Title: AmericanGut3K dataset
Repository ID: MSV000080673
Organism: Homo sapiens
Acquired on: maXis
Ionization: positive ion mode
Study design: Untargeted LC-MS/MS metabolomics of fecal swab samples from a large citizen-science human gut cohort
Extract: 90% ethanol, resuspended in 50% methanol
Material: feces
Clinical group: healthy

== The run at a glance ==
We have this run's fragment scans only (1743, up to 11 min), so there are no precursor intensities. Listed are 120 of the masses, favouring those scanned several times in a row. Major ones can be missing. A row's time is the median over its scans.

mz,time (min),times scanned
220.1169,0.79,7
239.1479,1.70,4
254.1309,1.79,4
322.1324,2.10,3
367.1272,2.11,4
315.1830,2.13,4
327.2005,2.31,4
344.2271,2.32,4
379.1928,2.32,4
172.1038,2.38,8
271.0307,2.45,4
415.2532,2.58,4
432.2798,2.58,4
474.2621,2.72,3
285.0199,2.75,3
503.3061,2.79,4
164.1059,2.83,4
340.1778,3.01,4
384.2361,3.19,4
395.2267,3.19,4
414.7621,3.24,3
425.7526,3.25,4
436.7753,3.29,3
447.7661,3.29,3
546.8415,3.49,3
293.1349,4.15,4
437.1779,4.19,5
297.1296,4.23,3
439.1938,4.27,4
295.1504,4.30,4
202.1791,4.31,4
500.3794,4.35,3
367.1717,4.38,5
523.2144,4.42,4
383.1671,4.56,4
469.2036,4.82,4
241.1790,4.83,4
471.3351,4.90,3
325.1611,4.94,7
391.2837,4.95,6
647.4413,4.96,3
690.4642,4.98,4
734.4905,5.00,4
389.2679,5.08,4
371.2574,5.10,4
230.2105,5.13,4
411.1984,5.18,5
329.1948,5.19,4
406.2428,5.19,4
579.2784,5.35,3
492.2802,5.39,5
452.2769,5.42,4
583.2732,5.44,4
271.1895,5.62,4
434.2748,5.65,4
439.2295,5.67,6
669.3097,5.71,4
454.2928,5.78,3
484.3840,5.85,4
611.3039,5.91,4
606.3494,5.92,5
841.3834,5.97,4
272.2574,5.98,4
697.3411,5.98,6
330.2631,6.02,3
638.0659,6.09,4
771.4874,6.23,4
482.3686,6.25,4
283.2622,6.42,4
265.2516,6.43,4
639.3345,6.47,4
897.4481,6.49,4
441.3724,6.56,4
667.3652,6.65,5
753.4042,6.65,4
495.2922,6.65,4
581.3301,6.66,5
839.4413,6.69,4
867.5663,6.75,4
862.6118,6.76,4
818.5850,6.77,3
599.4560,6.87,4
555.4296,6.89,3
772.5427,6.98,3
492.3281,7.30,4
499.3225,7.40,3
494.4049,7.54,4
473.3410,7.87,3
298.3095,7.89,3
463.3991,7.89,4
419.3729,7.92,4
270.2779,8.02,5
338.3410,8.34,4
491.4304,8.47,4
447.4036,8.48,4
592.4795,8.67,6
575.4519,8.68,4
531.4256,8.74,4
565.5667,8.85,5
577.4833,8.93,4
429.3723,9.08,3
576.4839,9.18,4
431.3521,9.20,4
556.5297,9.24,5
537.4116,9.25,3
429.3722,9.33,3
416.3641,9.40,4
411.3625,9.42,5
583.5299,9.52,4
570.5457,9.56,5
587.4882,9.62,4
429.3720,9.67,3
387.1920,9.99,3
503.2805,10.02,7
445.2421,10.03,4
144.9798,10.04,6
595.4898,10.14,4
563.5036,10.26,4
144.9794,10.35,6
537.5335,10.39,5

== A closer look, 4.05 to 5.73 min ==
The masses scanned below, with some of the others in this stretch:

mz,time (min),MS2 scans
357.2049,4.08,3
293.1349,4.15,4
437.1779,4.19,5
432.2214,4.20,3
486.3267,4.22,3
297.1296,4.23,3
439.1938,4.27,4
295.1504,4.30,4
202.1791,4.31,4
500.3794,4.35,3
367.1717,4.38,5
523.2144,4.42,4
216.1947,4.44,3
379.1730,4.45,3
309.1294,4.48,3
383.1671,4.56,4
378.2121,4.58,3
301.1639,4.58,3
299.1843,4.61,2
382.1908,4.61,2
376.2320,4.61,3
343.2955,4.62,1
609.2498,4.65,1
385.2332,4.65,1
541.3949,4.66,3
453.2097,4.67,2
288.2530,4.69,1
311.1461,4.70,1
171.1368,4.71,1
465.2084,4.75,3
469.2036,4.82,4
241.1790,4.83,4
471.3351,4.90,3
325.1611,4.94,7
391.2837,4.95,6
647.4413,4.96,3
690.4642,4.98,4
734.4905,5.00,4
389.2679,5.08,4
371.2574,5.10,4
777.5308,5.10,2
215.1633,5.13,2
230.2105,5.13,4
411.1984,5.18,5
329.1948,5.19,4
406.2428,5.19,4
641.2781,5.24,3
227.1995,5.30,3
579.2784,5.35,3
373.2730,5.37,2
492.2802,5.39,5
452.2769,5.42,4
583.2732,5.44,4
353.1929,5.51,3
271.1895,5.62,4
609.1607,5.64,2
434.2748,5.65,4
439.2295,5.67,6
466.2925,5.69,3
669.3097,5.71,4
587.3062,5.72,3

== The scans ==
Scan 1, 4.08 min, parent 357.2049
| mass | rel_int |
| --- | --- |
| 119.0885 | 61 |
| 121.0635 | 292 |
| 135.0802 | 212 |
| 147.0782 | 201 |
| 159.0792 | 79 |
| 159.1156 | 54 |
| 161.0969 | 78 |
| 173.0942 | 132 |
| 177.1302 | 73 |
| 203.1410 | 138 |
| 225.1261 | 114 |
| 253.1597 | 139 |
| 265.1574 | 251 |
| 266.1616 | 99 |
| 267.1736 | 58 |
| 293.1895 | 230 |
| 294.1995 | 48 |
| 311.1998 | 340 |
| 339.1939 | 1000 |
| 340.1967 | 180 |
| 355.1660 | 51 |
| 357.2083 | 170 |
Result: Likely formula C22H28O4 ([M+H]+, ion C22H29O4+). (p = 0.96). Class: Steroids and steroid derivatives.
Possible structures for C22H28O4 [M+H]+ (probability): CC(C(=O)O)C1CCC2C3CCC4=CC(=O)C=CC4(C)C3C(=O)CC12C, p=8%; CC1CC2C3CCC4=CC(=O)C=CC4(C)C3CCC2(C)C1C(=O)C(=O)O, p=5%; CC(C(=O)O)C1CCC2C3CCC4=CC(=O)C=CC4(C)C3CC(=O)C12C (in silico), p=5%; CC1CC2C3CCC4=CC(=O)C=CC4(C)C34OC4CC2(C)C1C(=O)CO, p=4%; something else, p=78%
Peaks: 135.0802: C9H11O+; 159.0792: C11H11O+ loss of C11H18O3; 159.1156: C12H15+ loss of C10H14O4; 225.1261: C16H17O+ loss of C6H12O3; 253.1597: C18H21O+ loss of C4H8O3; 265.1574: C19H21O+ loss of C3H8O3; 267.1736: C19H23O+ loss of C3H6O3; 293.1895: C21H25O+ loss of CH2O2 + H2O; 311.1998: C21H27O2+ loss of CH2O2; 339.1939: C22H27O3+ loss of H2O; 357.2083: precursor

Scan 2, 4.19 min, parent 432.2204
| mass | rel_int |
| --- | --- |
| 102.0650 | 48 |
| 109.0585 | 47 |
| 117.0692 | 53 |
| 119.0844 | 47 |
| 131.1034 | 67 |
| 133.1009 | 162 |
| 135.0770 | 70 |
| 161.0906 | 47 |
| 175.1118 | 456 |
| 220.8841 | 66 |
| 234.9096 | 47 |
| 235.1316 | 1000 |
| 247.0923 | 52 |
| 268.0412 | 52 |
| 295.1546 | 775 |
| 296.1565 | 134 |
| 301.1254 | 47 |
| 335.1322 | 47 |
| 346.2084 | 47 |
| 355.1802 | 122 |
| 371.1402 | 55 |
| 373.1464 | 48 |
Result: Likely formula C20H30O9 ([M+NH4]+, ion C20H34NO9+). (p = 0.92).
Possible structures for C20H30O9 [M+NH4]+ (probability): C=C(CCOC(C)=O)CC1CC(OC(C)=O)C(OC(C)=O)C(CCOC(C)=O)O1, p=13%; CC(=O)OC(C)C(OC(C)=O)C(OC(C)=O)C(CCC1CCCC1=O)OC(C)=O (in silico), p=3%; something else, p=84%
Peaks: 117.0692: C9H9+; 119.0844: C9H11+; 133.1009: C10H13+; 175.1118: C12H15O+; 235.1316: C14H19O3+ loss of C6H15NO6; 295.1546: C16H23O5+ loss of C4H11NO4; 335.1322: C14H23O9+ loss of C6H11N; 373.1464: C17H25O9+ loss of C3H9N

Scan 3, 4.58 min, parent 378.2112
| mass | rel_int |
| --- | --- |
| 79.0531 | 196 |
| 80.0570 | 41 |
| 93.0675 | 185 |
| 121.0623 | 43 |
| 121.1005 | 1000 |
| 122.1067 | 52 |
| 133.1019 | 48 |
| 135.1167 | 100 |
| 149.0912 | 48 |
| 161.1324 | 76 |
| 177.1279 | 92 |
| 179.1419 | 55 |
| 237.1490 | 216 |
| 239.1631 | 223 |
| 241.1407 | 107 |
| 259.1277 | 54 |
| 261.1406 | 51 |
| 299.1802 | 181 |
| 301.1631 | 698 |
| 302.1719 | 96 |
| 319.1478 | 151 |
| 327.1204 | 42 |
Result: Likely formula C17H28O8 ([M+NH4]+, ion C17H32NO8+). (p = 0.95).
Possible structures for C17H28O8 [M+NH4]+ (probability): [5-acetyloxy-3,3-bis(2-acetyloxyethyl)pentyl] acetate, CC(=O)OCCC(CCOC(C)=O)(CCOC(C)=O)CCOC(C)=O, p=14%; 4,6,8-triacetyloxynonan-2-yl acetate, CC(=O)OC(C)CC(CC(CC(C)OC(C)=O)OC(C)=O)OC(C)=O, p=11%; [(2R,3R,4R,5S)-3,4,5-triacetyloxynonan-2-yl] acetate, CCCCC(OC(C)=O)C(OC(C)=O)C(OC(C)=O)C(C)OC(C)=O, p=6%; CC(=O)OCC(CCCCCC(COC(C)=O)OC(C)=O)OC(C)=O (in silico), p=3%; something else, p=66%
Peaks: 79.0531: C6H7+; 121.1005: C9H13+; 133.1019: C10H13+; 135.1167: C10H15+; 161.1324: C12H17+; 177.1279: C12H17O+; 179.1419: C12H19O+ loss of C5H13NO7; 237.1490: C14H21O3+; 239.1631: C14H23O3+ loss of C3H9NO5; 301.1631: C15H25O6+ loss of C2H7NO2

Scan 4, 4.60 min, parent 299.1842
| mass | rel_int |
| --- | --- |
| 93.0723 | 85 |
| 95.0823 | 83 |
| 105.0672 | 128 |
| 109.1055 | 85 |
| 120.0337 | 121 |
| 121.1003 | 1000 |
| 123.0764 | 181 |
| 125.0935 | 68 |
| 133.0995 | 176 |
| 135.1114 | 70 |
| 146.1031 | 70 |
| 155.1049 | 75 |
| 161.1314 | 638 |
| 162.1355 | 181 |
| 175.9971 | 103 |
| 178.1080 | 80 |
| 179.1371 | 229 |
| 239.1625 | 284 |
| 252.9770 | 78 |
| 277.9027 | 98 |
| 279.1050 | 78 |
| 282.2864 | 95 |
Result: Tentative composition C16H27O5+. (p = 0.82).
Possible structures for C16H26O5 [M+H]+ (probability): COC1OC(OC(C)=O)C23OCCC2C(C)CCC3C1C, p=38%; CC(=O)OCCCC(=O)C1(C)CC(OC(C)=O)CC1(C)C, p=6%; CC(=O)OC1CCC2(O)C(O)CCC(C)C2(C)C1C(C)=O, p=3%; something else, p=53%
Peaks: 121.1003: C9H13+ loss of C7H14O5; 161.1314: C12H17+ loss of C4H10O5; 239.1625: C14H23O3+ loss of C2H4O2

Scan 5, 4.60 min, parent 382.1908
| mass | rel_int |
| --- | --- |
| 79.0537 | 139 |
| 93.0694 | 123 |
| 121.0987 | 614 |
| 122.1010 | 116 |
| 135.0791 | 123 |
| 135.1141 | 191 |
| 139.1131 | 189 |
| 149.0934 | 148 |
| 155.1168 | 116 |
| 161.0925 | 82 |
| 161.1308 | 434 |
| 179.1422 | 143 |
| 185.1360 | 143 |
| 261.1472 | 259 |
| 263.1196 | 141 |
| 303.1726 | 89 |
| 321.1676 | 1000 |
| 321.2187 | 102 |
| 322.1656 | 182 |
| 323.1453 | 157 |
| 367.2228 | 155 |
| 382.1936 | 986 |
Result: Fragments with one fitting formula: 93.0694 C7H9+, 79.0537 C6H7+.

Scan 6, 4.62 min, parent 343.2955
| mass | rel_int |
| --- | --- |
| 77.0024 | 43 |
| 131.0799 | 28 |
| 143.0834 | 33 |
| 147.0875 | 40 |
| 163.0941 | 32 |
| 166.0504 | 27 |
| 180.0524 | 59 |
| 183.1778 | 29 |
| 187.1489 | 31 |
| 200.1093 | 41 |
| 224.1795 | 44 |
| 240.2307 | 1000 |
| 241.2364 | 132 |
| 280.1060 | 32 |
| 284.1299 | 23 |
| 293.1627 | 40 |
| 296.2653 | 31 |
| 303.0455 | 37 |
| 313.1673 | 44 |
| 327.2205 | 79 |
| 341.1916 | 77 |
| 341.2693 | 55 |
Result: Ion formula C19H39N2O3+; adduct and structure open. A better scan would help confirm this. (p = 0.98).
Peaks: 240.2307: C15H30NO+ loss of C4H9NO2

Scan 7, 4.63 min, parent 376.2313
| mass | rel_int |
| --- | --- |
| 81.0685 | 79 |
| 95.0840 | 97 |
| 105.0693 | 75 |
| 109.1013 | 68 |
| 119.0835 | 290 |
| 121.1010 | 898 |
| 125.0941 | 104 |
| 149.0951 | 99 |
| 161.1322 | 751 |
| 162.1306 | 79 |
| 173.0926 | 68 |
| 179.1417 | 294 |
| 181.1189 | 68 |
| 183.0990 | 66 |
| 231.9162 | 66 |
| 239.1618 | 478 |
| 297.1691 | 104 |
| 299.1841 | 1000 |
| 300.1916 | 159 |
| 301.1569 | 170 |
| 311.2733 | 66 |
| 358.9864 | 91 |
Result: Likely formula C18H30O7 ([M+NH4]+, ion C18H34NO7+). (p = 0.94).
Peaks: 105.0693: C8H9+; 109.1013: C8H13+; 121.1010: C9H13+; 149.0951: C10H13O+; 161.1322: C12H17+; 179.1417: C12H19O+ loss of C6H15NO6; 297.1691: C16H25O5+; 299.1841: C16H27O5+ loss of C2H7NO2

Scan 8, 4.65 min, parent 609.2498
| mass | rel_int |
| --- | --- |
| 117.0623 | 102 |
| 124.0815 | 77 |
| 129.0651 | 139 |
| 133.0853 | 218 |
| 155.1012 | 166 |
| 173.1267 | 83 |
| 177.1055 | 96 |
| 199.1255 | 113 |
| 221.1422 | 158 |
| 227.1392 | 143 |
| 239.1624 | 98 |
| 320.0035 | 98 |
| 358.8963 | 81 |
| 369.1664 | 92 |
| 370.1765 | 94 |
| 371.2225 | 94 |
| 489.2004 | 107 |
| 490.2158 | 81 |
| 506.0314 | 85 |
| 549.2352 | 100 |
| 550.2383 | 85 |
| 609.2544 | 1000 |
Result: Tentative composition C28H42NaO13+. A better scan would help confirm this.

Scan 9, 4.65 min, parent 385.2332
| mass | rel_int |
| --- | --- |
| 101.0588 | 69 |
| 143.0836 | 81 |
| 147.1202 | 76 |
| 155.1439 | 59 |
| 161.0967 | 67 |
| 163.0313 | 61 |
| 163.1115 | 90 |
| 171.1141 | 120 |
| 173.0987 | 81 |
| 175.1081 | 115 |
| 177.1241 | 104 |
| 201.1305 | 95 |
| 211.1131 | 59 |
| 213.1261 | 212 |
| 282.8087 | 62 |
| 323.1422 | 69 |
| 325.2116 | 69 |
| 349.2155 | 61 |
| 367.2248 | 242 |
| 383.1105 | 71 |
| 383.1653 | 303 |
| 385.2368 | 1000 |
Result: Tentative composition C22H34NaO4+. A better scan would help confirm this.

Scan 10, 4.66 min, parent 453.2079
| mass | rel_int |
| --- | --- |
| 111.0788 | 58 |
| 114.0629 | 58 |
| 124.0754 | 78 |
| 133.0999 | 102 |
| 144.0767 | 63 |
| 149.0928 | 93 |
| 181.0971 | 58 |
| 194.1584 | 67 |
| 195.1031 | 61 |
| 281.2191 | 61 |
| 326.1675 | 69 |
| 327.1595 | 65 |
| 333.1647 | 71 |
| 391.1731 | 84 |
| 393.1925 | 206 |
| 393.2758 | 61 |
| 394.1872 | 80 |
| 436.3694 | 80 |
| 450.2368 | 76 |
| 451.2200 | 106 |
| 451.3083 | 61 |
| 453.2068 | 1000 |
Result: Tentative composition C21H34NaO9+. A better scan would help confirm this.

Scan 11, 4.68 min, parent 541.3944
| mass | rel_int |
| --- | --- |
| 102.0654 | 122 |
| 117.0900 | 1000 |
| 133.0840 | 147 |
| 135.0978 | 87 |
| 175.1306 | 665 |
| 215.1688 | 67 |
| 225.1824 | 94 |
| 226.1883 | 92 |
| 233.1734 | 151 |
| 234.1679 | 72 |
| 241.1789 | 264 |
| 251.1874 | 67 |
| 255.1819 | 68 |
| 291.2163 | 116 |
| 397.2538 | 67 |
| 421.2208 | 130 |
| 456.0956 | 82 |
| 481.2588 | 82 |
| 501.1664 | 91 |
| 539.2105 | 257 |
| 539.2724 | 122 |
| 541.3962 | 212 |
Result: Likely PPG (9), CC(O)COC(C)COC(C)COC(C)COC(C)COC(C)COC(C)COC(C)COC(C)CO (C27H56O10, [M+H]+). (p = 0.83).
Possible structures for C27H56O10 [M+H]+ (probability): PPG (9), CC(O)COC(C)COC(C)COC(C)COC(C)COC(C)COC(C)COC(C)COC(C)CO, p=83%; something else, p=17%
Peaks: 117.0900: C6H13O2+; 233.1734: C12H25O4+; 241.1789: C14H25O3+; 291.2163: C15H31O5+; 541.3962: precursor

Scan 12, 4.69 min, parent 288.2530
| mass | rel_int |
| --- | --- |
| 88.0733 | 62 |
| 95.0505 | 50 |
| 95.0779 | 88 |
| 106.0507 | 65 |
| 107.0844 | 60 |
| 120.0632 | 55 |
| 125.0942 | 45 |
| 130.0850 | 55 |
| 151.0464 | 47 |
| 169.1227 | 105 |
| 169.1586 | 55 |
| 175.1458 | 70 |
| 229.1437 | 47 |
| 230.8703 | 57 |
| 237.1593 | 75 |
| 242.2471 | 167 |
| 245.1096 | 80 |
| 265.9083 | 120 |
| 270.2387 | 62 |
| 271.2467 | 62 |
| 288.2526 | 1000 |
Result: Likely formula C16H33NO3 ([M+H]+, ion C16H34NO3+).

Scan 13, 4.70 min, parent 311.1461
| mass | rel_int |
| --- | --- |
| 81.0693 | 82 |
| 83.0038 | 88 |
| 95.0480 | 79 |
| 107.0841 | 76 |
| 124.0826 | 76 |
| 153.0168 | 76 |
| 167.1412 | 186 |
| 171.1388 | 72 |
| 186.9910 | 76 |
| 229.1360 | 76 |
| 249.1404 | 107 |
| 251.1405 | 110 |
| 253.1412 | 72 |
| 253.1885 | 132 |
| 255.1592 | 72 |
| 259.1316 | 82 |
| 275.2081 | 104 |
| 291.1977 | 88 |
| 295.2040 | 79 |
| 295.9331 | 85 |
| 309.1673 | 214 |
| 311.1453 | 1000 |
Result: Fragments with one fitting formula: 81.0693 C6H9+.

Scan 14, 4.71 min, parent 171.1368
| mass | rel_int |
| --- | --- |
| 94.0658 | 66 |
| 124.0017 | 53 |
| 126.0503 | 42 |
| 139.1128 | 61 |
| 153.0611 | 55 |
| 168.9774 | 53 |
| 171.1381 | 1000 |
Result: Tentative composition C10H19O2+. A better scan would help confirm this.

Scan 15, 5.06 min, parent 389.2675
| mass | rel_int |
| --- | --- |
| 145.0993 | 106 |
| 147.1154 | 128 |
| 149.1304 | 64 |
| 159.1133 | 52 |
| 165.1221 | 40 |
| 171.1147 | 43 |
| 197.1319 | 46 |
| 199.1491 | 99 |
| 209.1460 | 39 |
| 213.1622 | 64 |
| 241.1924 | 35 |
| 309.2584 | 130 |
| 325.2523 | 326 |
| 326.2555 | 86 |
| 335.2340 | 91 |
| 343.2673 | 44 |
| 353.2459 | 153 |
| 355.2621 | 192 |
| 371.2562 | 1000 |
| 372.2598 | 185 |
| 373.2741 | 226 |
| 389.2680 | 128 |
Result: Ion formula C24H37O4+; adduct and structure open. (p = 1.00). Class: Steroids and steroid derivatives. Possibly formed in the source.
Peaks: 197.1319: C15H17+ loss of C9H20O4; 213.1622: C16H21+ loss of C8H16O4; 309.2584: C23H33+ loss of CH4O4; 325.2523: C23H33O+ loss of CH2O2 + H2O; 353.2459: C24H33O2+ loss of 2 H2O; 371.2562: C24H35O3+ loss of H2O; 389.2680: precursor

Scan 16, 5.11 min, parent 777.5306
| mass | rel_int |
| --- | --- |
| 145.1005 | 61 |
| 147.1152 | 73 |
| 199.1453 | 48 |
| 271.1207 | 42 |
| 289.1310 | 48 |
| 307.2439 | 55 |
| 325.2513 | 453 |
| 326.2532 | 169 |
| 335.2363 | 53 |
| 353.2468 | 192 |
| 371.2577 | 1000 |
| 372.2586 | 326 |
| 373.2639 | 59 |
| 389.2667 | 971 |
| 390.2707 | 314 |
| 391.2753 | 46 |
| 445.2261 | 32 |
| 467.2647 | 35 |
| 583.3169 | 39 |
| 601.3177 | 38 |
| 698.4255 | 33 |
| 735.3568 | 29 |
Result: Ion formula C48H73O8+; adduct and structure open. (p = 1.00).
Peaks: 145.1005: C11H13+; 325.2513: C23H33O+; 335.2363: C24H31O+; 353.2468: C24H33O2+; 371.2577: C24H35O3+; 389.2667: C24H37O4+

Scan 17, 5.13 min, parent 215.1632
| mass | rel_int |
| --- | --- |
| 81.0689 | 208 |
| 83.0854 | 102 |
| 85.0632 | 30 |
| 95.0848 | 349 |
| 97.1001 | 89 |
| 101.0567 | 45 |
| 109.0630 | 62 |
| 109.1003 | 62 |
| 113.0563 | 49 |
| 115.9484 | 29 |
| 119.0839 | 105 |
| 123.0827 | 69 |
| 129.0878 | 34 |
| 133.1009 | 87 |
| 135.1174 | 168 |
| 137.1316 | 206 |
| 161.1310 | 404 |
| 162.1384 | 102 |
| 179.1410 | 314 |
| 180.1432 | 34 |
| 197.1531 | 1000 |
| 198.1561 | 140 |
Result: Likely formula C12H22O3 ([M+H]+, ion C12H23O3+). (p = 0.98).
Peaks: 81.0689: C6H9+ loss of C6H14O3; 83.0854: C6H11+ loss of C6H12O3; 95.0848: C7H11+ loss of C5H12O3; 97.1001: C7H13+ loss of C5H10O3; 109.1003: C8H13+ loss of C4H10O3; 133.1009: C10H13+; 135.1174: C10H15+; 137.1316: C10H17+ loss of C2H6O3; 197.1531: C12H21O2+ loss of H2O

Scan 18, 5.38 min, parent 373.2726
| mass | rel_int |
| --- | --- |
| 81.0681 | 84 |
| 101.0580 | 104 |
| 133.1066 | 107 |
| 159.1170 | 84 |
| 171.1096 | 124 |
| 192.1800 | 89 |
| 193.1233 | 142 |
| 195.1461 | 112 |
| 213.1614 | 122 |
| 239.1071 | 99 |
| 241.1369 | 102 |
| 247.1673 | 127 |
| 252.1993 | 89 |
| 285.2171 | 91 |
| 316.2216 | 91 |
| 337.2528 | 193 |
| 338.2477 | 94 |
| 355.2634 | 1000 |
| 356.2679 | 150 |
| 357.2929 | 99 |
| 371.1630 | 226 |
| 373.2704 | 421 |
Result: Ion formula C24H37O3+; adduct and structure open. (p = 0.95).
Peaks: 159.1170: C12H15+; 247.1673: C16H23O2+ loss of C8H14O; 337.2528: C24H33O+ loss of 2 H2O; 355.2634: C24H35O2+ loss of H2O; 373.2704: precursor

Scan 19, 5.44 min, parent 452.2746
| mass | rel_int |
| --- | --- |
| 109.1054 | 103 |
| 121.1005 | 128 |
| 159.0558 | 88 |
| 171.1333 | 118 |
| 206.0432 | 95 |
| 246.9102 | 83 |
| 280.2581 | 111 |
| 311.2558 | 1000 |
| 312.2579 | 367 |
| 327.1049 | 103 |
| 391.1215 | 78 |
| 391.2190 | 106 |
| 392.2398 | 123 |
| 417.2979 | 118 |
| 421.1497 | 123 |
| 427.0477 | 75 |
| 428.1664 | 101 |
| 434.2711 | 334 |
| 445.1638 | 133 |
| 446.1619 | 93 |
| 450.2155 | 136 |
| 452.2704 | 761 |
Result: [M+H]+ of LPE 16:1, C21H42NO7P (rule-based lipid annotation). The chain is known only by its carbons and double bonds.
Peaks: 121.1005: C9H13+; 311.2558: C19H35O3+ loss of C2H8NO4P

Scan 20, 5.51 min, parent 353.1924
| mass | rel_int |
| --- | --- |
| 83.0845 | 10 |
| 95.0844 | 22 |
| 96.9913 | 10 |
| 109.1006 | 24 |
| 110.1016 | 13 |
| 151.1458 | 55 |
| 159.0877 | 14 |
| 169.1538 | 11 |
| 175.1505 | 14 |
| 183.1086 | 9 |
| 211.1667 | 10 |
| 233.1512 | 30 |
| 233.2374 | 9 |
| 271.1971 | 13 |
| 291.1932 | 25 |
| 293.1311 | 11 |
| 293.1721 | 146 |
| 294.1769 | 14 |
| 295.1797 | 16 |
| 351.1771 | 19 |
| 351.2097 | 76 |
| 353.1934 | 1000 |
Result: Likely formula C17H30O6 ([M+Na]+, ion C17H30NaO6+). (p = 0.94).
Possible structures for C17H30O6 [M+Na]+ (probability): (3,7-diacetyloxy-2,8-dimethylnonan-5-yl) acetate, CC(=O)OC(CC(OC(C)=O)C(C)C)CC(OC(C)=O)C(C)C, p=11%; 2,2-bis(acetyloxymethyl)nonyl acetate, CCCCCCCC(COC(C)=O)(COC(C)=O)COC(C)=O, p=11%; something else, p=78%
Peaks: 83.0845: C6H11+; 95.0844: C7H11+; 96.9913: C4HO3+; 109.1006: C8H13+; 211.1667: C11H24NaO2+ loss of C6H6O4; 233.1512: C13H22NaO2+ loss of C4H8O4; 291.1932: C16H28NaO3+ loss of CH2O3; 293.1721: C15H26NaO4+ loss of C2H4O2; 353.1934: precursor

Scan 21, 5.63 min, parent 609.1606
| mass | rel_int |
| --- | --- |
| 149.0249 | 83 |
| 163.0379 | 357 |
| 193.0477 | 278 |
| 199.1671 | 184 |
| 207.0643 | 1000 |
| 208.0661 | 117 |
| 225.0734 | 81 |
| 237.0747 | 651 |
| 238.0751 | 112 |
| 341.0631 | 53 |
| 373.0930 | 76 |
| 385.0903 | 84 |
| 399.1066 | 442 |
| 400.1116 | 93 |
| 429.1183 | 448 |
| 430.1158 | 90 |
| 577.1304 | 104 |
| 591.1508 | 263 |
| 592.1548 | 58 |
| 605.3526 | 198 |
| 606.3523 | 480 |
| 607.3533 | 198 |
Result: Likely formula C31H28O13 ([M+H]+, ion C31H29O13+). (p = 0.93).
Peaks: 163.0379: C9H7O3+; 207.0643: C11H11O4+; 237.0747: C12H13O5+; 341.0631: C18H13O7+; 373.0930: C19H17O8+; 385.0903: C20H17O8+; 399.1066: C21H19O8+; 429.1183: C22H21O9+ loss of C9H8O4; 577.1304: C30H25O12+ loss of CH4O; 591.1508: C31H27O12+ loss of H2O

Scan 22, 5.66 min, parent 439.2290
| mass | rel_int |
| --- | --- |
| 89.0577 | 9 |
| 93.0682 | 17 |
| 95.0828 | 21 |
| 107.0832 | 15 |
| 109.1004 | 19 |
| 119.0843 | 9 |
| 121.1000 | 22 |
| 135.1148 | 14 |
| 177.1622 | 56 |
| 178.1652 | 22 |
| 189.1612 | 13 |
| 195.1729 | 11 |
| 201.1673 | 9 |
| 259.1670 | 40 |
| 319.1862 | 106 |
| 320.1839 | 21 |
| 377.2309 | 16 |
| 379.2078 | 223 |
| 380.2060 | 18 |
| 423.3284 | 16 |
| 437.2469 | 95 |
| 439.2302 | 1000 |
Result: Likely formula C21H36O8 ([M+Na]+, ion C21H36NaO8+). (p = 0.97).
Peaks: 109.1004: C8H13+; 121.1000: C9H13+; 195.1729: C13H23O+; 259.1670: C15H24NaO2+ loss of C6H12O6; 319.1862: C17H28NaO4+ loss of C4H8O4; 377.2309: C20H34NaO5+ loss of CH2O3; 379.2078: C19H32NaO6+ loss of C2H4O2; 439.2302: precursor

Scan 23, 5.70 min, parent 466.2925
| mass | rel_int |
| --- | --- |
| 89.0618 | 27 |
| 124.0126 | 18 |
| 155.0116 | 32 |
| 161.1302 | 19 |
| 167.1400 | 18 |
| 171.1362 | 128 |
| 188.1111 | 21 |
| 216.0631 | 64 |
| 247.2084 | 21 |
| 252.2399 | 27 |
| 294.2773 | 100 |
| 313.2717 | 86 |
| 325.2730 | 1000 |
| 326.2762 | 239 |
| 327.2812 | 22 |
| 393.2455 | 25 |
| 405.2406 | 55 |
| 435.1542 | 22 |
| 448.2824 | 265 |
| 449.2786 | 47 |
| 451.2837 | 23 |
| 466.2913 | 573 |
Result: Fragments are those of a lysophosphatidylethanolamine. Mass fits LPE 17:1, C22H44NO7P, as [M+H]+.
Peaks: 216.0631: C5H15NO6P+; 294.2773: C19H36NO+ loss of C3H9O6P; 313.2717: C19H37O3+ loss of C3H8NO4P; 325.2730: C20H37O3+ loss of C2H8NO4P; 405.2406: C20H38O6P+ loss of C2H7NO; 448.2824: C22H43NO6P+ loss of H2O; 466.2913: precursor

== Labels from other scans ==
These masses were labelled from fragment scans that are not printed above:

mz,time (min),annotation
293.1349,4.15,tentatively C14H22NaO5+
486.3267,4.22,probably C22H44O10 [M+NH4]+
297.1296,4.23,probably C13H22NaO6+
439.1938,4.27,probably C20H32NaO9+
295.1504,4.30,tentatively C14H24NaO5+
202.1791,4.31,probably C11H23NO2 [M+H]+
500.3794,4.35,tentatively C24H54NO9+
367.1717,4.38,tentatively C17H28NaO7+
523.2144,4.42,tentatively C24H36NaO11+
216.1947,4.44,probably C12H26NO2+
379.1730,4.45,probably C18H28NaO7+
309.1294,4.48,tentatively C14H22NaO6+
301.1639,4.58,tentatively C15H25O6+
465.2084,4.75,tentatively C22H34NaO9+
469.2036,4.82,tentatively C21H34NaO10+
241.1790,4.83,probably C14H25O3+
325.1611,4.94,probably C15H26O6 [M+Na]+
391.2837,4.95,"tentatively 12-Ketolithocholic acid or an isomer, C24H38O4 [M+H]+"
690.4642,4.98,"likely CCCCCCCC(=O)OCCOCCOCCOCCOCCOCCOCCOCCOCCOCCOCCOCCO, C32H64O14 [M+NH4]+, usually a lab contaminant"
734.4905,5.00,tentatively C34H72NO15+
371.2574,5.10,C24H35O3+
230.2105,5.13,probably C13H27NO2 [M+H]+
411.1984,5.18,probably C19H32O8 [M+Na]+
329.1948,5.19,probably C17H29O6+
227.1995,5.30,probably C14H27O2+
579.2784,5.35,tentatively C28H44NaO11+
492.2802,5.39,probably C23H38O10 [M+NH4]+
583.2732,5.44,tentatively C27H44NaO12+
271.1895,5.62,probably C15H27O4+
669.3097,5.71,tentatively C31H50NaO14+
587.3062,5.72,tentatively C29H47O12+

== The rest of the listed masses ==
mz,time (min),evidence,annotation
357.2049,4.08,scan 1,probably C22H28O4 [M+H]+
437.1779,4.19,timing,probably [M+Na]+ of the molecule that gives 432.2214 (C20H30O9)
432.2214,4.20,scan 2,probably C20H30O9 [M+NH4]+
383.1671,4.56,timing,probably [M+Na]+ of the molecule that gives 378.2121 (C17H28O8)
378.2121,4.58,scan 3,probably C17H28O8 [M+NH4]+
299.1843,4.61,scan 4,tentatively C16H27O5+
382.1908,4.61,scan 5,unknown
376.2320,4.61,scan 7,probably C18H30O7 [M+NH4]+
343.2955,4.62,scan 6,probably C19H39N2O3+
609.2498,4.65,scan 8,tentatively C28H42NaO13+
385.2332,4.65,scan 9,tentatively C22H34NaO4+
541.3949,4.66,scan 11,"likely PPG (9), C27H56O10 [M+H]+, usually a lab contaminant"
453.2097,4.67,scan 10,tentatively C21H34NaO9+
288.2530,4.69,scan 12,probably C16H33NO3 [M+H]+
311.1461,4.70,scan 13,unknown
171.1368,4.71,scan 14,tentatively C10H19O2+
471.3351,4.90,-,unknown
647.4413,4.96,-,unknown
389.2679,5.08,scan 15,C24H37O4+
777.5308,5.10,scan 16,C48H73O8+
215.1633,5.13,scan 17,probably C12H22O3 [M+H]+
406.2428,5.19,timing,probably [M+NH4]+ of the molecule that gives 411.1984 (C19H32O8)
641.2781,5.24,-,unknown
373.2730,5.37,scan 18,C24H37O3+
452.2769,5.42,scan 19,"LPE 16:1, C21H42NO7P [M+H]+"
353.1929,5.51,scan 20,probably C17H30O6 [M+Na]+
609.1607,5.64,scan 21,probably C31H28O13 [M+H]+
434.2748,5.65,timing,probably [M+NH4]+ of the molecule that gives 439.2295 (C21H36O8)
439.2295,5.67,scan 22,probably C21H36O8 [M+Na]+
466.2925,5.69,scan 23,"LPE 17:1, C22H44NO7P [M+H]+"

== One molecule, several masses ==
- At 4.20 min, 2 masses probably come from one molecule, C20H30O9: 432.2214 [M+NH4]+ and 437.1779 [M+Na]+.
- At 4.58 min, 2 masses probably come from one molecule, C17H28O8: 378.2121 [M+NH4]+ and 383.1671 [M+Na]+.
- At 5.18 min, 2 masses probably come from one molecule, C19H32O8: 411.1984 [M+Na]+ and 406.2428 [M+NH4]+.
- At 5.67 min, 2 masses probably come from one molecule, C21H36O8: 439.2295 [M+Na]+ and 434.2748 [M+NH4]+.